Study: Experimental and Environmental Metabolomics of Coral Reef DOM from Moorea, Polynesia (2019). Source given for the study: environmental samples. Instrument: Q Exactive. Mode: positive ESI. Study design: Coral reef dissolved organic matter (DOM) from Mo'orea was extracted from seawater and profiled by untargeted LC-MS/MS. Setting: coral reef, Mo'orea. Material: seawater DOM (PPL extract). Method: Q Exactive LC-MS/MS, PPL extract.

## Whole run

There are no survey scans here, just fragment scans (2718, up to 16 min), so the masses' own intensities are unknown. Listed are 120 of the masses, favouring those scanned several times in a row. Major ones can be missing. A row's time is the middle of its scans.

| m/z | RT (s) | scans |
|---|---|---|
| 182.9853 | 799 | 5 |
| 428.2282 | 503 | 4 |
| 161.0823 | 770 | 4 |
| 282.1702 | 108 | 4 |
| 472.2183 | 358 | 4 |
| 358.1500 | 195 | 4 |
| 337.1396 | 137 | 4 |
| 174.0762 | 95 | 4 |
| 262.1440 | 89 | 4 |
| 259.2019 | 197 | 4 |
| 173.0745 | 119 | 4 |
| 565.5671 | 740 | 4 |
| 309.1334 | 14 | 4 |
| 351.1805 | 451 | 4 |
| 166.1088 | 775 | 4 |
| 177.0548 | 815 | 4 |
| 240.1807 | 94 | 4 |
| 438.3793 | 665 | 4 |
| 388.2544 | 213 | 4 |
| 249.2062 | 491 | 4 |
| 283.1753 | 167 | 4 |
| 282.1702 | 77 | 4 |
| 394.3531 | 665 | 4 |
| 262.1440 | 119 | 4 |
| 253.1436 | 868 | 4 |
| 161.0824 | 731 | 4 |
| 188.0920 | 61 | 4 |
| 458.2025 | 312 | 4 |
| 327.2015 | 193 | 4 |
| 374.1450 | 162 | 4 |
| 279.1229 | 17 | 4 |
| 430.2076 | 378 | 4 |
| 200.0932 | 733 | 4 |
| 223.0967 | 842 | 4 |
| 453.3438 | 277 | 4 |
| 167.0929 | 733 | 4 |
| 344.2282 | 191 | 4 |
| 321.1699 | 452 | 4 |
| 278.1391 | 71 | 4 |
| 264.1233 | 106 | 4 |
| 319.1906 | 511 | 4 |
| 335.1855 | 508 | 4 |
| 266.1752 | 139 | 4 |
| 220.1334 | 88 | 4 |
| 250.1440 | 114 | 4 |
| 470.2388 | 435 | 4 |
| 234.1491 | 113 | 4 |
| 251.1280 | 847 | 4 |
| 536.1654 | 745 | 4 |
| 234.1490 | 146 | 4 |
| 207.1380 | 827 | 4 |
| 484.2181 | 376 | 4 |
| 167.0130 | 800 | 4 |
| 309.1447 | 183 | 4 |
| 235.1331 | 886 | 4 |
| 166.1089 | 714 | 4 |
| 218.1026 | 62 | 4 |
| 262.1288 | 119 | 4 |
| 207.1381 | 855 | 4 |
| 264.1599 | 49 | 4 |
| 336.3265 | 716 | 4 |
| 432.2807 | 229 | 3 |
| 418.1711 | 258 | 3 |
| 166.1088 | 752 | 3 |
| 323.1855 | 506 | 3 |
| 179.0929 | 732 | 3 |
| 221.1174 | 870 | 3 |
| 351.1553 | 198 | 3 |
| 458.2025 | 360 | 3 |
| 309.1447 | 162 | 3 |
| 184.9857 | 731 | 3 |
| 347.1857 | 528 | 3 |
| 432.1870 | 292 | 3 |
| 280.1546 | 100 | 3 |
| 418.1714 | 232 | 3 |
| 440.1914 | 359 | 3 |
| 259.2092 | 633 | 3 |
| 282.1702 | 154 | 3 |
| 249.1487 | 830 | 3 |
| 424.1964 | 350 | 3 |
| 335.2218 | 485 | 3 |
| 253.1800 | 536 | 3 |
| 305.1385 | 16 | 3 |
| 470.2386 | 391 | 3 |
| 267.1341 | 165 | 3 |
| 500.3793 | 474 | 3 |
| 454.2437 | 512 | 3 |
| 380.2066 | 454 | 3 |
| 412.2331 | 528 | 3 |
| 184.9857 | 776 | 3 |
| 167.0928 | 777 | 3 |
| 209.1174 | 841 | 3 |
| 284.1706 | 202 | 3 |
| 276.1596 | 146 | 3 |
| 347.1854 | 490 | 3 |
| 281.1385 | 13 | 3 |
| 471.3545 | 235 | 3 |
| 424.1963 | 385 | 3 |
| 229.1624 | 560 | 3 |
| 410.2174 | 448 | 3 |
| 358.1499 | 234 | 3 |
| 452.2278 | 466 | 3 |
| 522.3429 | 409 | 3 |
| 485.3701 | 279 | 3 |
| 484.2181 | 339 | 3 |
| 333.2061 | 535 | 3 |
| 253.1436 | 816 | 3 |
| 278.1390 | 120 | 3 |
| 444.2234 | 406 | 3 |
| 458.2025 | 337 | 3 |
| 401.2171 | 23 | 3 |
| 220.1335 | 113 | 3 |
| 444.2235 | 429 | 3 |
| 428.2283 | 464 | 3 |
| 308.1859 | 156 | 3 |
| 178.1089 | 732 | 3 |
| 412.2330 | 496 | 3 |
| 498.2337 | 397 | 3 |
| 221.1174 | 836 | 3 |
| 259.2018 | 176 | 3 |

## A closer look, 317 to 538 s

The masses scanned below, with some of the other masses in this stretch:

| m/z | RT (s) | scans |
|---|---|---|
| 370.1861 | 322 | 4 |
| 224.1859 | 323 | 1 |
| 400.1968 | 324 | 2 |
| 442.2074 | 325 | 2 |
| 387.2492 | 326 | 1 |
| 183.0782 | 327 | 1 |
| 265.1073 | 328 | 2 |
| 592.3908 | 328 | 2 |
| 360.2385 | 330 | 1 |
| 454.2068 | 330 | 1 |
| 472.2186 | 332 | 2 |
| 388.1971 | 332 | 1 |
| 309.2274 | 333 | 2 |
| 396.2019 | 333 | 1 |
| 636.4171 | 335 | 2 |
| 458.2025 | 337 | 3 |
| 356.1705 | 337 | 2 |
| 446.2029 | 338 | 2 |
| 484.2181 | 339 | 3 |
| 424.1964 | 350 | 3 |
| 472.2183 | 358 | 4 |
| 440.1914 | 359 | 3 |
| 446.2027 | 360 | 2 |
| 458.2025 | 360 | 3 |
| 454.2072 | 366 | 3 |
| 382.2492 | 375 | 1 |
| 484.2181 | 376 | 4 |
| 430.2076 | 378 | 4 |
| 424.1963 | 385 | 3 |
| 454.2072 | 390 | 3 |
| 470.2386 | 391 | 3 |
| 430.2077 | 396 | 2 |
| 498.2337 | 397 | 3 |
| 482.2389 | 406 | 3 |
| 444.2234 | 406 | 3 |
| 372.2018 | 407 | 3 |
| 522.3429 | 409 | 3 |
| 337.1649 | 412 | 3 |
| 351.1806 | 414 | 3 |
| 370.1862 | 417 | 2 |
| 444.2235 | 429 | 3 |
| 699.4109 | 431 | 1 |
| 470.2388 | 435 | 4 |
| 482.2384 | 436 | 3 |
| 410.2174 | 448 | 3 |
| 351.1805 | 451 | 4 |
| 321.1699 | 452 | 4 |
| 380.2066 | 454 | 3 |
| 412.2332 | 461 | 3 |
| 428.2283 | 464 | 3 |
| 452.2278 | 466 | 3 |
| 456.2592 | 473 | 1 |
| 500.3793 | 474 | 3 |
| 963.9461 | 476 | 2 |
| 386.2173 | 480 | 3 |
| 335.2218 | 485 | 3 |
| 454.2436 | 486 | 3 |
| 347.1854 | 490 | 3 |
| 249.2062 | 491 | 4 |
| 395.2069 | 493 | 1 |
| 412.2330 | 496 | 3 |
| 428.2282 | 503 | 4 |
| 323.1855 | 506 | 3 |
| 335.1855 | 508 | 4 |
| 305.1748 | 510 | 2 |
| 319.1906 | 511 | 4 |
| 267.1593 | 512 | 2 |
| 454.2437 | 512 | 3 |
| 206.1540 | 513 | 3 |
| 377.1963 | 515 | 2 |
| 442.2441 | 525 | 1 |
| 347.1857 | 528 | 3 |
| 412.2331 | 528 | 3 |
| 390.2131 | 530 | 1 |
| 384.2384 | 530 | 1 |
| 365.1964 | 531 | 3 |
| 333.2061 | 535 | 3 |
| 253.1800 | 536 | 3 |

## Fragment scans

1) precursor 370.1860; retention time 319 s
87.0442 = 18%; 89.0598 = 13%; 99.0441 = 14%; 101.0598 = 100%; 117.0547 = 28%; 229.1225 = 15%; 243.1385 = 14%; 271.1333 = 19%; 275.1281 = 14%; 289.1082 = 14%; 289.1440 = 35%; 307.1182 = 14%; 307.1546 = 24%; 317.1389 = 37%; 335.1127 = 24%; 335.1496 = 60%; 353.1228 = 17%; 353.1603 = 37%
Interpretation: Ion C18H28NO7+, likely [M+NH4]+ of C18H24O7; structure open. Estimated probability 1.00.
Peaks:
- 87.0442 C4H7O2+
- 89.0598 C4H9O2+
- 99.0441 C5H7O2+
- 101.0598 C5H9O2+
- 117.0547 C5H9O3+
- 229.1225 C15H17O2+
- 243.1385 C16H19O2+
- 271.1333 C17H19O3+
- 275.1281 C16H19O4+
- 289.1082 C16H17O5+
- 289.1440 C17H21O4+
- 307.1182 C16H19O6+
- 307.1546 C17H23O5+
- 317.1389 C18H21O5+
- 335.1496 C18H23O6+
- 353.1603 C18H25O7+

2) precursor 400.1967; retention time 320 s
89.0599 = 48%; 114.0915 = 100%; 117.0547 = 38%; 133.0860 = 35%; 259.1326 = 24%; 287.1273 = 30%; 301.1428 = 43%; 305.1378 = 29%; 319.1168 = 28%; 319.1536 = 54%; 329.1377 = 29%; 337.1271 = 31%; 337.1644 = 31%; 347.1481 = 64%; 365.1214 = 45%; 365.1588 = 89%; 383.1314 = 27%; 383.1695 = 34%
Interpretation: Composition C19H30NO8+; not identified further. Estimated probability 0.99.
Peaks:
- 89.0599 C4H9O2+
- 117.0547 C5H9O3+
- 133.0860 C6H13O3+
- 259.1326 C16H19O3+
- 287.1273 C17H19O4+
- 301.1428 C18H21O4+
- 305.1378 C17H21O5+
- 319.1536 C18H23O5+
- 329.1377 C19H21O5+
- 337.1644 C18H25O6+
- 365.1588 C19H25O7+
- 383.1695 C19H27O8+

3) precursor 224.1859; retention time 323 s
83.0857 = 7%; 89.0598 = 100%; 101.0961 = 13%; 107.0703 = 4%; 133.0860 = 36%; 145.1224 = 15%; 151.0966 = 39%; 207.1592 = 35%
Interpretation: C10H22O4, seen as [M+NH4]+; assigned to Triethylene glycol monobutyl ether, CCCCOCCOCCOCCO. Estimated probability 0.96.
Peaks:
- 83.0857 C6H11+
- 89.0598 C4H9O2+
- 101.0961 C6H13O+
- 145.1224 C8H17O2+
- 151.0966 C6H15O4+
- 207.1592 C10H23O4+
Ranked candidates for C10H22O4 [M+NH4]+:
- Triethylene glycol monobutyl ether, CCCCOCCOCCOCCO: 96%
- something else: 4%

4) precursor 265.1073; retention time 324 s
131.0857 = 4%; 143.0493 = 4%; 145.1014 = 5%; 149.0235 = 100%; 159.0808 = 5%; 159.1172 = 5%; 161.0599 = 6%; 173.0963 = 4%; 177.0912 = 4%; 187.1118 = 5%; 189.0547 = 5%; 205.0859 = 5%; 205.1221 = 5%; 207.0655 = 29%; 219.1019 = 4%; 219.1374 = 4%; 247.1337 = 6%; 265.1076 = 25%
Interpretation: Composition C14H17O5+; not identified further. Estimated probability 1.00.
Peaks:
- 131.0857 C10H11+
- 143.0493 C10H7O+
- 145.1014 C11H13+
- 149.0235 C8H5O3+
- 159.0808 C11H11O+
- 159.1172 C12H15+
- 161.0599 C10H9O2+
- 173.0963 C12H13O+
- 177.0912 C11H13O2+
- 187.1118 C13H15O+
- 189.0547 C11H9O3+
- 205.0859 C12H13O3+
- 207.0655 C11H11O4+
- 219.1019 C13H15O3+
- 265.1076 precursor

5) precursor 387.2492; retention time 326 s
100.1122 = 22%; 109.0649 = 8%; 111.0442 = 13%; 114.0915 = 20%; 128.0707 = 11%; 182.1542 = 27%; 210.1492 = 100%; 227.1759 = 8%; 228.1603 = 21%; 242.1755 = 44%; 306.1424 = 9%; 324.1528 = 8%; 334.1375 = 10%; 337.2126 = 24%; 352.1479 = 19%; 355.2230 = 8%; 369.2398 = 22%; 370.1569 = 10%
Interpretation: Ion C19H35N2O6+, likely [M+H]+ of C19H34N2O6; structure open. Estimated probability 0.94.
Peaks:
- 100.1122 C6H14N+
- 109.0649 C7H9O+
- 111.0442 C6H7O2+
- 114.0915 C6H12NO+
- 128.0707 C6H10NO2+
- 182.1542 C11H20NO+
- 210.1492 C12H20NO2+
- 227.1759 C12H23N2O2+
- 228.1603 C12H22NO3+
- 242.1755 C13H24NO3+
- 337.2126 C18H29N2O4+
- 355.2230 C18H31N2O5+
- 369.2398 C19H33N2O5+

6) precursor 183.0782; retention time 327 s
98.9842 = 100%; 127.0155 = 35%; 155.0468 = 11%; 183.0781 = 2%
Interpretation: C6H15O4P, seen as [M+H]+; assigned to Triethyl phosphate, CCOP(=O)(OCC)OCC. Estimated probability 0.98.
Peaks:
- 98.9842 H4O4P+
- 127.0155 C2H8O4P+
- 155.0468 C4H12O4P+
- 183.0781 precursor
Ranked candidates for C6H15O4P [M+H]+:
- Triethyl phosphate, CCOP(=O)(OCC)OCC: 98%
- something else: 2%

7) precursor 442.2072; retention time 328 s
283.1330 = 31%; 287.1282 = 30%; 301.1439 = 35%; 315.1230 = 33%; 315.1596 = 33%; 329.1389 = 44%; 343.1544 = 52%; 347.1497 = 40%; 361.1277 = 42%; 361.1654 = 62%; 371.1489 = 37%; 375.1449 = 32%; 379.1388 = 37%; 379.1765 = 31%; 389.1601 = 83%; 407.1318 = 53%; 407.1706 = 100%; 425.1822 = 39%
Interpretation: Ion C21H32NO9+, likely [M+NH4]+ of C21H28O9; structure open. Estimated probability 0.95.
Peaks:
- 283.1330 C18H19O3+
- 301.1439 C18H21O4+
- 315.1230 C18H19O5+
- 315.1596 C19H23O4+
- 329.1389 C19H21O5+
- 343.1544 C20H23O5+
- 347.1497 C19H23O6+
- 361.1277 C19H21O7+
- 361.1654 C20H25O6+
- 371.1489 C21H23O6+
- 375.1449 C20H23O7+
- 379.1388 C19H23O8+
- 379.1765 C20H27O7+
- 389.1601 C21H25O7+
- 407.1706 C21H27O8+
- 425.1822 C21H29O9+

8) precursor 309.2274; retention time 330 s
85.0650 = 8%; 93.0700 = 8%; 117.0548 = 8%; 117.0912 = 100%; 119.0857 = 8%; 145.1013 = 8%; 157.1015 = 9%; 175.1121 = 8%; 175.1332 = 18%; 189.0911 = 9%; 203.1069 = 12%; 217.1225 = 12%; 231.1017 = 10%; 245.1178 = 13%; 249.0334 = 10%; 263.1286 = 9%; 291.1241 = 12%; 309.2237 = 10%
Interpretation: Ion C15H33O6+, likely [M+H]+ of C15H32O6; structure open. Estimated probability 0.98.
Peaks:
- 85.0650 C5H9O+
- 93.0700 C7H9+
- 117.0548 C5H9O3+
- 117.0912 C6H13O2+
- 119.0857 C9H11+
- 145.1013 C11H13+
- 157.1015 C12H13+
- 175.1332 C9H19O3+

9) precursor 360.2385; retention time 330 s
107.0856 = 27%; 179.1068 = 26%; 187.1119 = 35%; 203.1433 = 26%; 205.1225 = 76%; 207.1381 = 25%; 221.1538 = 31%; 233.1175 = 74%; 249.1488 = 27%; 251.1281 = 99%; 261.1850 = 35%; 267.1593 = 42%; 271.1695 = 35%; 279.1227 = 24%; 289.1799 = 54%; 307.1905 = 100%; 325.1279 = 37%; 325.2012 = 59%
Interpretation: Ion C18H34NO6+, likely [M+NH4]+ of C18H30O6; structure open. Estimated probability 0.99.
Peaks:
- 107.0856 C8H11+
- 179.1068 C11H15O2+
- 187.1119 C13H15O+
- 249.1488 C15H21O3+
- 261.1850 C17H25O2+
- 267.1593 C15H23O4+
- 271.1695 C18H23O2+
- 289.1799 C18H25O3+
- 307.1905 C18H27O4+
- 325.2012 C18H29O5+

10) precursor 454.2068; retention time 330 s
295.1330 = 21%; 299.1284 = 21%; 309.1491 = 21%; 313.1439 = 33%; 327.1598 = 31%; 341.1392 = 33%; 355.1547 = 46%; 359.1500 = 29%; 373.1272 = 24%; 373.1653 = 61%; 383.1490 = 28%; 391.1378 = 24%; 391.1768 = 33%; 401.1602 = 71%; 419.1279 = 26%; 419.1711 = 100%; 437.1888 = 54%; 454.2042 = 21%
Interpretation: Ion C22H32NO9+, likely [M+NH4]+ of C22H28O9; structure open. Estimated probability 0.97. Likely class: Prenol lipids.
Peaks:
- 295.1330 C19H19O3+
- 309.1491 C20H21O3+
- 313.1439 C19H21O4+
- 327.1598 C20H23O4+
- 341.1392 C20H21O5+
- 355.1547 C21H23O5+
- 359.1500 C20H23O6+
- 373.1653 C21H25O6+
- 383.1490 C22H23O6+
- 391.1768 C21H27O7+
- 401.1602 C22H25O7+
- 419.1711 C22H27O8+
- 454.2042 precursor

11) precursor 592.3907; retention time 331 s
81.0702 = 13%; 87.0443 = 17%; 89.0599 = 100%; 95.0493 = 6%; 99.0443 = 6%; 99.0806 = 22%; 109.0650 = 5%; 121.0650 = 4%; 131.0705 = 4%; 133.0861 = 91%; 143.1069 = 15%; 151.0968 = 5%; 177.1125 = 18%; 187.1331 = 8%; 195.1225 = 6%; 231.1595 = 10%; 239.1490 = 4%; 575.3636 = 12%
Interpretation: Ion C26H58NO13+, likely [M+NH4]+ of C26H54O13; structure open. Estimated probability 0.97.
Peaks:
- 81.0702 C6H9+
- 87.0443 C4H7O2+
- 89.0599 C4H9O2+
- 95.0493 C6H7O+
- 99.0443 C5H7O2+
- 99.0806 C6H11O+
- 109.0650 C7H9O+
- 121.0650 C8H9O+
- 131.0705 C6H11O3+
- 133.0861 C6H13O3+
- 143.1069 C8H15O2+
- 151.0968 C6H15O4+
- 177.1125 C8H17O4+
- 187.1331 C10H19O3+
- 195.1225 C8H19O5+
- 231.1595 C12H23O4+
- 239.1490 C10H23O6+
- 575.3636 C26H55O13+

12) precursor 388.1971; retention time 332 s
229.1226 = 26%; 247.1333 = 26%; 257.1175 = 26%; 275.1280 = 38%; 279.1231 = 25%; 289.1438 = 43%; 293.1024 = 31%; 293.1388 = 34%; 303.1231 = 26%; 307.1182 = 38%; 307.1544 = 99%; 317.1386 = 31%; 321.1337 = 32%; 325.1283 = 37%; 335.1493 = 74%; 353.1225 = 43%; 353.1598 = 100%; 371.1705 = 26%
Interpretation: Ion C18H30NO8+, likely [M+NH4]+ of C18H26O8; structure open. Estimated probability 0.98.
Peaks:
- 229.1226 C15H17O2+
- 247.1333 C15H19O3+
- 257.1175 C16H17O3+
- 275.1280 C16H19O4+
- 279.1231 C15H19O5+
- 289.1438 C17H21O4+
- 293.1024 C15H17O6+
- 293.1388 C16H21O5+
- 303.1231 C17H19O5+
- 307.1182 C16H19O6+
- 307.1544 C17H23O5+
- 317.1386 C18H21O5+
- 321.1337 C17H21O6+
- 325.1283 C16H21O7+
- 335.1493 C18H23O6+
- 353.1598 C18H25O7+
- 371.1705 C18H27O8+

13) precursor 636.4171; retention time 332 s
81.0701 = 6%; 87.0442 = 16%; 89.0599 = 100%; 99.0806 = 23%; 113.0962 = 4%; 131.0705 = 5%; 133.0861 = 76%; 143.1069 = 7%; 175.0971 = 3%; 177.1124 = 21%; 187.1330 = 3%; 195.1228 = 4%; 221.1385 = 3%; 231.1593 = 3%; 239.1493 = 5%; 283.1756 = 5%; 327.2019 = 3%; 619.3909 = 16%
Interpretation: Ion C28H62NO14+, likely [M+NH4]+ of C28H58O14; structure open. Estimated probability 0.99.
Peaks:
- 81.0701 C6H9+
- 87.0442 C4H7O2+
- 89.0599 C4H9O2+
- 99.0806 C6H11O+
- 131.0705 C6H11O3+
- 133.0861 C6H13O3+
- 143.1069 C8H15O2+
- 177.1124 C8H17O4+
- 239.1493 C10H23O6+
- 283.1756 C12H27O7+
- 619.3909 C28H59O14+

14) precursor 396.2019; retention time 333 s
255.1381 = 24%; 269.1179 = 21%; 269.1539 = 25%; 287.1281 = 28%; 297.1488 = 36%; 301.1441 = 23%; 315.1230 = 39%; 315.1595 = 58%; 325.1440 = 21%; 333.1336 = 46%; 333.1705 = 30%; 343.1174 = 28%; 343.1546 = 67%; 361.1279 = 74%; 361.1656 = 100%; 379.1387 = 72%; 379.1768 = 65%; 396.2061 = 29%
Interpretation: Ion C20H30NO7+, likely [M+NH4]+ of C20H26O7; structure open. Estimated probability 0.99.
Peaks:
- 255.1381 C17H19O2+
- 269.1179 C17H17O3+
- 269.1539 C18H21O2+
- 287.1281 C17H19O4+
- 297.1488 C19H21O3+
- 301.1441 C18H21O4+
- 315.1230 C18H19O5+
- 315.1595 C19H23O4+
- 325.1440 C20H21O4+
- 333.1336 C18H21O6+
- 333.1705 C19H25O5+
- 343.1546 C20H23O5+
- 361.1656 C20H25O6+
- 379.1768 C20H27O7+
- 396.2061 precursor

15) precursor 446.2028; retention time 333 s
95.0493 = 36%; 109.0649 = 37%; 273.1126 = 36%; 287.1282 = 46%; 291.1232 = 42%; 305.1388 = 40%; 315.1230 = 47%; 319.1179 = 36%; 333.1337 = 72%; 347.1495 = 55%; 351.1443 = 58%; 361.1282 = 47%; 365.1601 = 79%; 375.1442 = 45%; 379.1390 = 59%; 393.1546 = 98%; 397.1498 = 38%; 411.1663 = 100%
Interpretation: Ion C20H32NO10+, likely [M+NH4]+ of C20H28O10; structure open. Estimated probability 0.98.
Peaks:
- 95.0493 C6H7O+
- 109.0649 C7H9O+
- 287.1282 C17H19O4+
- 305.1388 C17H21O5+
- 315.1230 C18H19O5+
- 319.1179 C17H19O6+
- 333.1337 C18H21O6+
- 347.1495 C19H23O6+
- 351.1443 C18H23O7+
- 361.1282 C19H21O7+
- 365.1601 C19H25O7+
- 375.1442 C20H23O7+
- 379.1390 C19H23O8+
- 393.1546 C20H25O8+
- 397.1498 C19H25O9+
- 411.1663 C20H27O9+

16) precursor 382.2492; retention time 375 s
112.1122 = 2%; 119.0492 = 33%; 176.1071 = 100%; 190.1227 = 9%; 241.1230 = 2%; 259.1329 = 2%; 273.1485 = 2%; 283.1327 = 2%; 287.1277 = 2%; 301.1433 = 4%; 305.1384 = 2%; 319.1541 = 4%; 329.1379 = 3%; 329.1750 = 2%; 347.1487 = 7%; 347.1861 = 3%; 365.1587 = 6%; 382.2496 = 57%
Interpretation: Ion C23H32N3O2+, likely [M+H]+ of C23H31N3O2; structure open. Estimated probability 0.99. Likely class: Benzene and substituted derivatives.
Peaks:
- 119.0492 C8H7O+
- 176.1071 C11H14NO+
- 190.1227 C12H16NO+
- 382.2496 precursor

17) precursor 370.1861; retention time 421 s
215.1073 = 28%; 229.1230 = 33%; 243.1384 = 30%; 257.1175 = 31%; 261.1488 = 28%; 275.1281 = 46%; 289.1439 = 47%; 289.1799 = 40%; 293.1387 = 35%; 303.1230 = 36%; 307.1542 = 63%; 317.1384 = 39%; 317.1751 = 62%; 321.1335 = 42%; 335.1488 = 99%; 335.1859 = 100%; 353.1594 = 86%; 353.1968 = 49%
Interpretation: Ion C18H28NO7+, likely [M+NH4]+ of C18H24O7; structure open. Estimated probability 0.97.
Peaks:
- 229.1230 C15H17O2+
- 243.1384 C16H19O2+
- 257.1175 C16H17O3+
- 261.1488 C16H21O3+
- 275.1281 C16H19O4+
- 289.1439 C17H21O4+
- 293.1387 C16H21O5+
- 303.1230 C17H19O5+
- 307.1542 C17H23O5+
- 317.1384 C18H21O5+
- 321.1335 C17H21O6+
- 335.1488 C18H23O6+
- 353.1594 C18H25O7+

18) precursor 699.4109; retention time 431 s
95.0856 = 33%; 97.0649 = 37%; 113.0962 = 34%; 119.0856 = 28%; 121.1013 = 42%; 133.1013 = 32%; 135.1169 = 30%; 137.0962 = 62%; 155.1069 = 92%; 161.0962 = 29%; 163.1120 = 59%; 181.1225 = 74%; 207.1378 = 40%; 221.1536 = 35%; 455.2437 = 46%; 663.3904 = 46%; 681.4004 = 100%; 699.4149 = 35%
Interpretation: Tentative composition C40H59O10+. Estimated probability 0.89.
Peaks:
- 95.0856 C7H11+
- 97.0649 C6H9O+
- 113.0962 C7H13O+
- 119.0856 C9H11+
- 121.1013 C9H13+
- 133.1013 C10H13+
- 135.1169 C10H15+
- 137.0962 C9H13O+
- 155.1069 C9H15O2+
- 161.0962 C11H13O+
- 163.1120 C11H15O+
- 181.1225 C11H17O2+
- 207.1378 C13H19O2+
- 221.1536 C14H21O2+
- 455.2437 C27H35O6+
- 663.3904 C40H55O8+
- 681.4004 C40H57O9+
- 699.4149 precursor

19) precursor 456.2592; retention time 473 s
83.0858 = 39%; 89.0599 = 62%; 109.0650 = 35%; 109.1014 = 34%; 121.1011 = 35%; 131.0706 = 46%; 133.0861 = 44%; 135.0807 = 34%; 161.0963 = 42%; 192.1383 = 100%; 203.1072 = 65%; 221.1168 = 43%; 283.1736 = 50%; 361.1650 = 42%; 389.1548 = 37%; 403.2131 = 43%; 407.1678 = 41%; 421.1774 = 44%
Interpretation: Composition C23H38NO8+; not identified further. Estimated probability 0.97.
Peaks:
- 83.0858 C6H11+
- 89.0599 C4H9O2+
- 109.0650 C7H9O+
- 109.1014 C8H13+
- 121.1011 C9H13+
- 131.0706 C6H11O3+
- 133.0861 C6H13O3+
- 135.0807 C9H11O+
- 161.0963 C11H13O+
- 192.1383 C12H18NO+
- 203.1072 C13H15O2+
- 221.1168 C13H17O3+
- 361.1650 C20H25O6+
- 403.2131 C23H31O6+

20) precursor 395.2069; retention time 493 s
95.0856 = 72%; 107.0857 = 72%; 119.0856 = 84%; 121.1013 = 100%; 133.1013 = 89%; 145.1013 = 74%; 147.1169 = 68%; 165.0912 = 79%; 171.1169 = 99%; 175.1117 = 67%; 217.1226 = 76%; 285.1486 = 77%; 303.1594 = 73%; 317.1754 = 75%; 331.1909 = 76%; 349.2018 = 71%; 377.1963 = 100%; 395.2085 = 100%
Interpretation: Composition C21H31O7+; not identified further. Estimated probability 0.99.
Peaks:
- 95.0856 C7H11+
- 107.0857 C8H11+
- 119.0856 C9H11+
- 121.1013 C9H13+
- 133.1013 C10H13+
- 145.1013 C11H13+
- 147.1169 C11H15+
- 165.0912 C10H13O2+
- 171.1169 C13H15+
- 175.1117 C12H15O+
- 217.1226 C14H17O2+
- 285.1486 C18H21O3+
- 303.1594 C18H23O4+
- 317.1754 C19H25O4+
- 331.1909 C20H27O4+
- 349.2018 C20H29O5+
- 377.1963 C21H29O6+
- 395.2085 precursor

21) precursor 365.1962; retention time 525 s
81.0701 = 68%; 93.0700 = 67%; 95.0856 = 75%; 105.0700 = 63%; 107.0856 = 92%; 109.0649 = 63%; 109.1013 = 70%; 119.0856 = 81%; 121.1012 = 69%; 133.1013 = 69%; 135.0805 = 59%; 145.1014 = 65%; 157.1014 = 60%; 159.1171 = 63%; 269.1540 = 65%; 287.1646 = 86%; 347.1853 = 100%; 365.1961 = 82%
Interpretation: Composition C20H29O6+; not identified further. Estimated probability 1.00.
Peaks:
- 81.0701 C6H9+
- 93.0700 C7H9+
- 95.0856 C7H11+
- 105.0700 C8H9+
- 107.0856 C8H11+
- 109.0649 C7H9O+
- 109.1013 C8H13+
- 119.0856 C9H11+
- 121.1012 C9H13+
- 133.1013 C10H13+
- 135.0805 C9H11O+
- 145.1014 C11H13+
- 157.1014 C12H13+
- 159.1171 C12H15+
- 269.1540 C18H21O2+
- 287.1646 C18H23O3+
- 347.1853 C20H27O5+
- 365.1961 precursor

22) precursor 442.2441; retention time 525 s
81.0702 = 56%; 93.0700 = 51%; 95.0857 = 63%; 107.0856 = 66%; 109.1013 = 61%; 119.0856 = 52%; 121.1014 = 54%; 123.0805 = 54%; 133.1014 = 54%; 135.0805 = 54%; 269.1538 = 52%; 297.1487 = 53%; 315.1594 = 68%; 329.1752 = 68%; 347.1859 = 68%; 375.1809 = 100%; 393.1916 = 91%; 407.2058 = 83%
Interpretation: Ion C22H36NO8+, likely [M+NH4]+ of C22H32O8; structure open. Estimated probability 0.96.
Peaks:
- 81.0702 C6H9+
- 93.0700 C7H9+
- 95.0857 C7H11+
- 107.0856 C8H11+
- 109.1013 C8H13+
- 119.0856 C9H11+
- 121.1014 C9H13+
- 123.0805 C8H11O+
- 133.1014 C10H13+
- 135.0805 C9H11O+
- 297.1487 C19H21O3+
- 315.1594 C19H23O4+
- 329.1752 C20H25O4+
- 347.1859 C20H27O5+
- 375.1809 C21H27O6+
- 393.1916 C21H29O7+
- 407.2058 C22H31O7+

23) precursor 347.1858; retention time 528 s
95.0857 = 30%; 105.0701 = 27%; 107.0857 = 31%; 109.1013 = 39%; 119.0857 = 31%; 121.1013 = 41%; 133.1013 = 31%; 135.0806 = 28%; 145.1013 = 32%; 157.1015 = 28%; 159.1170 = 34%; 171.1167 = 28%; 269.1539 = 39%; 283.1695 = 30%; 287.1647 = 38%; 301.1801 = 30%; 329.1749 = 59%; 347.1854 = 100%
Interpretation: Composition C20H27O5+; not identified further. Estimated probability 1.00.
Peaks:
- 95.0857 C7H11+
- 105.0701 C8H9+
- 107.0857 C8H11+
- 109.1013 C8H13+
- 119.0857 C9H11+
- 121.1013 C9H13+
- 133.1013 C10H13+
- 135.0806 C9H11O+
- 145.1013 C11H13+
- 157.1015 C12H13+
- 159.1170 C12H15+
- 171.1167 C13H15+
- 269.1539 C18H21O2+
- 283.1695 C19H23O2+
- 287.1647 C18H23O3+
- 301.1801 C19H25O3+
- 329.1749 C20H25O4+
- 347.1854 precursor

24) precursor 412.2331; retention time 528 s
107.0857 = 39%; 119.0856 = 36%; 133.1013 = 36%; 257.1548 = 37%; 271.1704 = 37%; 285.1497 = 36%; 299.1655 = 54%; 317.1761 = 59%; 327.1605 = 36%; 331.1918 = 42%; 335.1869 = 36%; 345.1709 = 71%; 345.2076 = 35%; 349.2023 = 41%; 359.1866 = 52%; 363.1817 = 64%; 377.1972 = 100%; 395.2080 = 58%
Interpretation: Ion C21H34NO7+, likely [M+NH4]+ of C21H30O7; structure open. Estimated probability 0.94.
Peaks:
- 107.0857 C8H11+
- 119.0856 C9H11+
- 133.1013 C10H13+
- 271.1704 C18H23O2+
- 285.1497 C18H21O3+
- 299.1655 C19H23O3+
- 317.1761 C19H25O4+
- 327.1605 C20H23O4+
- 331.1918 C20H27O4+
- 345.1709 C20H25O5+
- 349.2023 C20H29O5+
- 359.1866 C21H27O5+
- 363.1817 C20H27O6+
- 377.1972 C21H29O6+
- 395.2080 C21H31O7+

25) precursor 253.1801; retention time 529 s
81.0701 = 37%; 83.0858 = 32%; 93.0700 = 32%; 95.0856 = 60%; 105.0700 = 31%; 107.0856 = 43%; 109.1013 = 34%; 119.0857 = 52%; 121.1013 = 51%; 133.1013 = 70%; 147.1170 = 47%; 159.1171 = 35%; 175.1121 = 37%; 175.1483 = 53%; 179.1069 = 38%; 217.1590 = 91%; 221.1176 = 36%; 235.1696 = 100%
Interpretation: Ion C15H25O3+, likely [M+H]+ of C15H24O3; structure open. Estimated probability 0.85.
Peaks:
- 81.0701 C6H9+
- 83.0858 C6H11+
- 93.0700 C7H9+
- 95.0856 C7H11+
- 105.0700 C8H9+
- 107.0856 C8H11+
- 109.1013 C8H13+
- 119.0857 C9H11+
- 121.1013 C9H13+
- 133.1013 C10H13+
- 147.1170 C11H15+
- 159.1171 C12H15+
- 175.1121 C12H15O+
- 175.1483 C13H19+
- 179.1069 C11H15O2+
- 217.1590 C15H21O+
- 235.1696 C15H23O2+

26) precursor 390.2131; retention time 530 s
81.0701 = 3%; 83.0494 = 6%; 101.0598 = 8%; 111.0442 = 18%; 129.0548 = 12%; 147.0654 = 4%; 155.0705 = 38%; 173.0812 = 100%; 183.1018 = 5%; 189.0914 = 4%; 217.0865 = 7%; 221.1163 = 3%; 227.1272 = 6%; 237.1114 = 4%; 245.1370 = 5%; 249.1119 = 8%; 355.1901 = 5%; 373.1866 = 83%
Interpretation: Ion C18H32NO8+, likely [M+NH4]+ of C18H28O8; structure open. Estimated probability 0.97. Likely class: Carboxylic acids and derivatives.
Peaks:
- 83.0494 C5H7O+
- 101.0598 C5H9O2+
- 111.0442 C6H7O2+
- 129.0548 C6H9O3+
- 147.0654 C6H11O4+
- 155.0705 C8H11O3+
- 173.0812 C8H13O4+
- 183.1018 C10H15O3+
- 189.0914 C12H13O2+
- 227.1272 C12H19O4+
- 373.1866 C18H29O8+
Ranked candidates for C18H28O8 [M+NH4]+:
- O=C1CCCCC(=O)OCCOC(=O)CCCCC(=O)OCCCCO1 (in silico): 11%
- something else: 89%

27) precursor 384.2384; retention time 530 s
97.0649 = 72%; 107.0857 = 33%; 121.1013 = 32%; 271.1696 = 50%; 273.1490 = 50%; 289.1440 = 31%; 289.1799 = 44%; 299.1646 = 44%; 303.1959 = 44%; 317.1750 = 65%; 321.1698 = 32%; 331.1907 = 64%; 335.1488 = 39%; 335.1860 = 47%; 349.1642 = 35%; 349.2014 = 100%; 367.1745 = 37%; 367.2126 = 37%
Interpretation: Ion C20H34NO6+, likely [M+NH4]+ of C20H30O6; structure open. Estimated probability 0.99.
Peaks:
- 97.0649 C6H9O+
- 107.0857 C8H11+
- 121.1013 C9H13+
- 271.1696 C18H23O2+
- 273.1490 C17H21O3+
- 289.1440 C17H21O4+
- 289.1799 C18H25O3+
- 299.1646 C19H23O3+
- 303.1959 C19H27O3+
- 317.1750 C19H25O4+
- 321.1698 C18H25O5+
- 331.1907 C20H27O4+
- 335.1860 C19H27O5+
- 349.2014 C20H29O5+
- 367.2126 C20H31O6+

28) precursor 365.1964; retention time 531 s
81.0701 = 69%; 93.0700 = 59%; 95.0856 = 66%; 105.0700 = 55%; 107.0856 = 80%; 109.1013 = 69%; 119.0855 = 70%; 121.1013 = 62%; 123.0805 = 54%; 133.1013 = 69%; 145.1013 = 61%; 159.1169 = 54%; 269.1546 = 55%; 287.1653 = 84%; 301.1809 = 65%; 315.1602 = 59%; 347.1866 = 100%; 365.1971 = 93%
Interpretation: Composition C20H29O6+; not identified further. Estimated probability 1.00.
Peaks:
- 81.0701 C6H9+
- 93.0700 C7H9+
- 95.0856 C7H11+
- 105.0700 C8H9+
- 107.0856 C8H11+
- 109.1013 C8H13+
- 119.0855 C9H11+
- 121.1013 C9H13+
- 123.0805 C8H11O+
- 133.1013 C10H13+
- 145.1013 C11H13+
- 159.1169 C12H15+
- 269.1546 C18H21O2+
- 287.1653 C18H23O3+
- 301.1809 C19H25O3+
- 315.1602 C19H23O4+
- 347.1866 C20H27O5+
- 365.1971 precursor

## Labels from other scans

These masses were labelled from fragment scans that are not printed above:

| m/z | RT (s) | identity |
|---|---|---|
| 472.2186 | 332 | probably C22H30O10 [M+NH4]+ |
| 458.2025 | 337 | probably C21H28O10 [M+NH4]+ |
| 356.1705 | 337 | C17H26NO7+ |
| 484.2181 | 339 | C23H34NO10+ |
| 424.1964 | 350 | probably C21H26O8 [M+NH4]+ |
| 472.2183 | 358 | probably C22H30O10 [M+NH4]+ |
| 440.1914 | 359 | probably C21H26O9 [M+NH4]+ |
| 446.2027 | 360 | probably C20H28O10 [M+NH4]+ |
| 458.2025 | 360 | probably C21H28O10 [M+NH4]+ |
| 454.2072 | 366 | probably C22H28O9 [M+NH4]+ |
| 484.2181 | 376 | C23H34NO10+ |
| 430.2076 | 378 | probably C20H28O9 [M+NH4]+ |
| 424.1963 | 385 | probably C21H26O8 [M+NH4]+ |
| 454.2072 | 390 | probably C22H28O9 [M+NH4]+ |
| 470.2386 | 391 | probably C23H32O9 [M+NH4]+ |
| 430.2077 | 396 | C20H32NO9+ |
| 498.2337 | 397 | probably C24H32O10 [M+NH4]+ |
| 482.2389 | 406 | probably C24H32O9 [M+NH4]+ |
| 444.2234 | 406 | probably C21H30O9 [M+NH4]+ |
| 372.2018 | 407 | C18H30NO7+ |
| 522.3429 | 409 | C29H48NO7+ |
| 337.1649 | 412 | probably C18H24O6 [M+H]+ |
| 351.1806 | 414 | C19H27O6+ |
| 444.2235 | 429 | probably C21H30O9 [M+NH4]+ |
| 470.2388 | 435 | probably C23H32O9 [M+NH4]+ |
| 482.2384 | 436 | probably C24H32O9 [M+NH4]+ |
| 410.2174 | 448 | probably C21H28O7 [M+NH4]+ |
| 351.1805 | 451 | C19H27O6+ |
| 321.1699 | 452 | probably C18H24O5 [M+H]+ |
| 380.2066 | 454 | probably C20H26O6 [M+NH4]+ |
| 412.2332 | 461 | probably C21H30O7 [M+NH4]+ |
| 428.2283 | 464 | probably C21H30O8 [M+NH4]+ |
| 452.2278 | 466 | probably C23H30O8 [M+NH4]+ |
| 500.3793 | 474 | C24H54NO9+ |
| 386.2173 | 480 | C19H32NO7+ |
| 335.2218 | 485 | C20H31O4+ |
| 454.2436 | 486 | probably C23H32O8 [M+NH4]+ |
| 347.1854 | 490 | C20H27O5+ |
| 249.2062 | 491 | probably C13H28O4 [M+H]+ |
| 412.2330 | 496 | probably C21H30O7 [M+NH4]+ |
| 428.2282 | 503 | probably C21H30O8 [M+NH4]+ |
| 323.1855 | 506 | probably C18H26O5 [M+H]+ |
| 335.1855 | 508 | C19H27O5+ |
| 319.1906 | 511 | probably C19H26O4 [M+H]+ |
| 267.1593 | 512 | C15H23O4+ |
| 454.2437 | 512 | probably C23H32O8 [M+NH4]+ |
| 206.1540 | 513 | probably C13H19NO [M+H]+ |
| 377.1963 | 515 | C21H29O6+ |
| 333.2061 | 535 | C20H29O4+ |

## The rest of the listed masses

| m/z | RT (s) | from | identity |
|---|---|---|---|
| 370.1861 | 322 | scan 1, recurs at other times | probably C18H24O7 [M+NH4]+ (perhaps background, or a peak's tail) |
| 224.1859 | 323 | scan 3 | Triethylene glycol monobutyl ether, C10H22O4 [M+NH4]+, usually a lab contaminant |
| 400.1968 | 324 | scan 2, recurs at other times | C19H30NO8+ (perhaps background, or a peak's tail) |
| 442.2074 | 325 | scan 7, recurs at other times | probably C21H28O9 [M+NH4]+ (perhaps background, or a peak's tail) |
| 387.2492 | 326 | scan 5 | probably C19H34N2O6 [M+H]+ |
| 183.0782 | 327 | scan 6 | Triethyl phosphate, C6H15O4P [M+H]+, usually a lab contaminant |
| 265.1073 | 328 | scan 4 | C14H17O5+ |
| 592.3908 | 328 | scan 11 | probably C26H54O13 [M+NH4]+, in a PEG-type series, so probably a contaminant |
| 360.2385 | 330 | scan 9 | probably C18H30O6 [M+NH4]+ |
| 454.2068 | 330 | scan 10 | probably C22H28O9 [M+NH4]+ |
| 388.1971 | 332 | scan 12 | probably C18H26O8 [M+NH4]+ |
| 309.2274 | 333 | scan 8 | probably C15H32O6 [M+H]+ |
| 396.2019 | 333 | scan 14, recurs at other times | probably C20H26O7 [M+NH4]+ (perhaps background, or a peak's tail) |
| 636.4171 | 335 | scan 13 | probably C28H58O14 [M+NH4]+, in a PEG-type series, so probably a contaminant |
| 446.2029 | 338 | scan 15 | probably C20H28O10 [M+NH4]+ |
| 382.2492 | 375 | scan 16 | probably C23H31N3O2 [M+H]+ |
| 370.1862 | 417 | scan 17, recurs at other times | probably C18H24O7 [M+NH4]+ (perhaps background, or a peak's tail) |
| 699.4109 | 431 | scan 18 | tentatively C40H59O10+ |
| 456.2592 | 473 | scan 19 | C23H38NO8+ |
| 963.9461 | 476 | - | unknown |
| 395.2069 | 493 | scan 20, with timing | probably [M+H]+ of the molecule that gives 412.2330 (C21H30O7) |
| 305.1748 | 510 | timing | probably [M+H-H2O]+ of the molecule that gives 323.1855 (C18H26O5) |
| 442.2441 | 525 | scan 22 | probably C22H32O8 [M+NH4]+ |
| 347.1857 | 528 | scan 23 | C20H27O5+ |
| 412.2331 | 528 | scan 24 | probably C21H30O7 [M+NH4]+ |
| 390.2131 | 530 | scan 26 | probably C18H28O8 [M+NH4]+ |
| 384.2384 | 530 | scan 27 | probably C20H30O6 [M+NH4]+ |
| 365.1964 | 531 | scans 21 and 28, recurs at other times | C20H29O6+ (perhaps background, or a peak's tail) |
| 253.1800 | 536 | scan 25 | probably C15H24O3 [M+H]+ |

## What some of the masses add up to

- At 496 s, 2 masses probably come from one molecule, C21H30O7: 412.2330 [M+NH4]+ and 395.2069 [M+H]+.
- At 506 s, 2 masses probably come from one molecule, C18H26O5: 323.1855 [M+H]+ and 305.1748 [M+H-H2O]+.